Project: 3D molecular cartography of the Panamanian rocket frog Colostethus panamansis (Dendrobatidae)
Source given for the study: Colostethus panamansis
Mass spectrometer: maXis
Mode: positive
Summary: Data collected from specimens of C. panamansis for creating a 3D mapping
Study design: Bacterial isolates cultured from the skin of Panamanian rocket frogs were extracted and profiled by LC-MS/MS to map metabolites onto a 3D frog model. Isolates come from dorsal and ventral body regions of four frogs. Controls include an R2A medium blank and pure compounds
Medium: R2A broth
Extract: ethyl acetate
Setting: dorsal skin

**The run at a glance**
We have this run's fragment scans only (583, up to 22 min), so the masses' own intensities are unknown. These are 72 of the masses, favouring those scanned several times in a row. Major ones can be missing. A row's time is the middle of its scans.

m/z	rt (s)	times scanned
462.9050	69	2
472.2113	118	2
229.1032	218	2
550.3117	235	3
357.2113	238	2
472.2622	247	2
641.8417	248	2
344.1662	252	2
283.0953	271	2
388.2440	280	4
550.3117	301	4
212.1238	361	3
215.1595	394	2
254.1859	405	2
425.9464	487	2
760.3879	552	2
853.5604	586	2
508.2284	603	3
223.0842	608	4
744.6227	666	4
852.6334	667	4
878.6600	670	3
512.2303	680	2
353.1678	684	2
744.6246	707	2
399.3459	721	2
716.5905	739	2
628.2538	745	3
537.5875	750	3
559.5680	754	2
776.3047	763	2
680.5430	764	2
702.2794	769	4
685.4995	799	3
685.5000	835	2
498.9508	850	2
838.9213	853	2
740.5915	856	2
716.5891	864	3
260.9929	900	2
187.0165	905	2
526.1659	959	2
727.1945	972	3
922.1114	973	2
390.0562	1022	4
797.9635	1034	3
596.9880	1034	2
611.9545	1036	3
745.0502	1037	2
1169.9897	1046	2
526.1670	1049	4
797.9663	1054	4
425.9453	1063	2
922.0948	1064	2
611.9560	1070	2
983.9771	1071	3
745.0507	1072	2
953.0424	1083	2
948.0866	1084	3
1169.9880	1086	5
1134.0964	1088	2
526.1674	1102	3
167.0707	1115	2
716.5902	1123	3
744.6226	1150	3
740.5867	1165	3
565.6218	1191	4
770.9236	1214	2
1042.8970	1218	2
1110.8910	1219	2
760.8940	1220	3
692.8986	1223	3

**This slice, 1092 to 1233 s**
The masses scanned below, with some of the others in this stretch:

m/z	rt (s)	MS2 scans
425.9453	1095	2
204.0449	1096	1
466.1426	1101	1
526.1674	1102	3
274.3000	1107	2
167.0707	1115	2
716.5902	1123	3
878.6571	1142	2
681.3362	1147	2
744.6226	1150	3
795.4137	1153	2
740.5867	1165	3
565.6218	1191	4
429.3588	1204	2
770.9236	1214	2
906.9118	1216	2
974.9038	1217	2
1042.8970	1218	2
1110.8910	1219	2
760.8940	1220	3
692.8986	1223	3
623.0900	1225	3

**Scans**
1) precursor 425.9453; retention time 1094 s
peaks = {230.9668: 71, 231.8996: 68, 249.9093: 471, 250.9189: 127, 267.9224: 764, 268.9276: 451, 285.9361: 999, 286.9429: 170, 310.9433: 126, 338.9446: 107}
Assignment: Reads as inorganic or metal-containing ion. (p = 0.80)

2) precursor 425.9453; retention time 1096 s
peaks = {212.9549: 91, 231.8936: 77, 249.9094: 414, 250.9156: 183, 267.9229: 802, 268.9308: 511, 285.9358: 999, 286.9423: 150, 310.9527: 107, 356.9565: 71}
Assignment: Reads as inorganic or metal-containing ion. (p = 0.80)

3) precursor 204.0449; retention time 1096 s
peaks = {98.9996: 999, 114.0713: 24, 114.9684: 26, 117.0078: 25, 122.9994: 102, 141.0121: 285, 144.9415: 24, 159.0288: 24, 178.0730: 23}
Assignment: Formula candidates: C6H10N3O3S+ 0.28. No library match.

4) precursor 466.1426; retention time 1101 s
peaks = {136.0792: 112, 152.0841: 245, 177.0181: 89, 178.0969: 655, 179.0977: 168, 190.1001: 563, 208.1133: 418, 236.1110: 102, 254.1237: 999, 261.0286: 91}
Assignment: Formula candidates: C24H24N3O5S+ 0.08. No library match.

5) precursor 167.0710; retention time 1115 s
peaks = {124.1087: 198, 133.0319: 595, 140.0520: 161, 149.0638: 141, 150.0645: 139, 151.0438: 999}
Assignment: Best ion formula, uncertain: C9H11O3+. Some main peaks are unassigned, so the spectrum may be mixed.

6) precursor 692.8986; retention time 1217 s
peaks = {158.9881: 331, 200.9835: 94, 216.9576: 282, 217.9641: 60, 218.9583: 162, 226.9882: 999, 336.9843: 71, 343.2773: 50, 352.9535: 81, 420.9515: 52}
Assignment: Reads as inorganic or metal-containing ion. This scan alone may not settle the call. (p = 0.69)

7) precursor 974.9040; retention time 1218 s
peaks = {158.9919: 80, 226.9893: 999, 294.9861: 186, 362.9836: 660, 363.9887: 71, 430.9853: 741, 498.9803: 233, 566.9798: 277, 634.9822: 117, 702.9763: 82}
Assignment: Best ion formula, uncertain: C62H120NO6+. This scan alone may not settle the call. Some main peaks are unassigned, so the spectrum may be mixed.

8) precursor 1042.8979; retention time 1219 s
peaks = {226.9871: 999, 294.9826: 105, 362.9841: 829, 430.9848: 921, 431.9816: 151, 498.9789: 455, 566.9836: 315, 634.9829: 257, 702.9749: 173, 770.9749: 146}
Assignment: Best ion formula, uncertain: C63H121NNaO8+. Another ion of the same compound would help confirm this. Some main peaks are unassigned, so the spectrum may be mixed.

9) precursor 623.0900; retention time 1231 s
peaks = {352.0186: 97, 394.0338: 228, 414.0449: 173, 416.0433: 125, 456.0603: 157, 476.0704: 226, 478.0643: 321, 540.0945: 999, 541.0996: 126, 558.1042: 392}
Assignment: Formula candidates: C18H29N2O18P2+ 0.09. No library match.

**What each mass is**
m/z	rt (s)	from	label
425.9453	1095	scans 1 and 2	probably an inorganic or metal-containing ion
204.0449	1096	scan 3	unlabelled
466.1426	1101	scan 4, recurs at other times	unlabelled (perhaps background, or a peak's tail)
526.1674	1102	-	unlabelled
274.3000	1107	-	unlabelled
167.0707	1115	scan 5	tentatively C9H11O3+ (the spectrum may be mixed)
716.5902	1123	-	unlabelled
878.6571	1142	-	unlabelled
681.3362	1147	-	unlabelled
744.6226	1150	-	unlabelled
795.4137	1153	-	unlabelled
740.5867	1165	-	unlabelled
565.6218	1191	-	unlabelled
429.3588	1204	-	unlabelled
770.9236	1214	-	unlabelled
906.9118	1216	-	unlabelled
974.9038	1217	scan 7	tentatively C62H120NO6+ (the spectrum may be mixed)
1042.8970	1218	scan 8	tentatively C63H121NNaO8+ (the spectrum may be mixed)
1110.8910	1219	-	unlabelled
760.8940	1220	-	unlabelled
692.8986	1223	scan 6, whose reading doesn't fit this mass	unlabelled
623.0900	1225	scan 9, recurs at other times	unlabelled (perhaps background, or a peak's tail)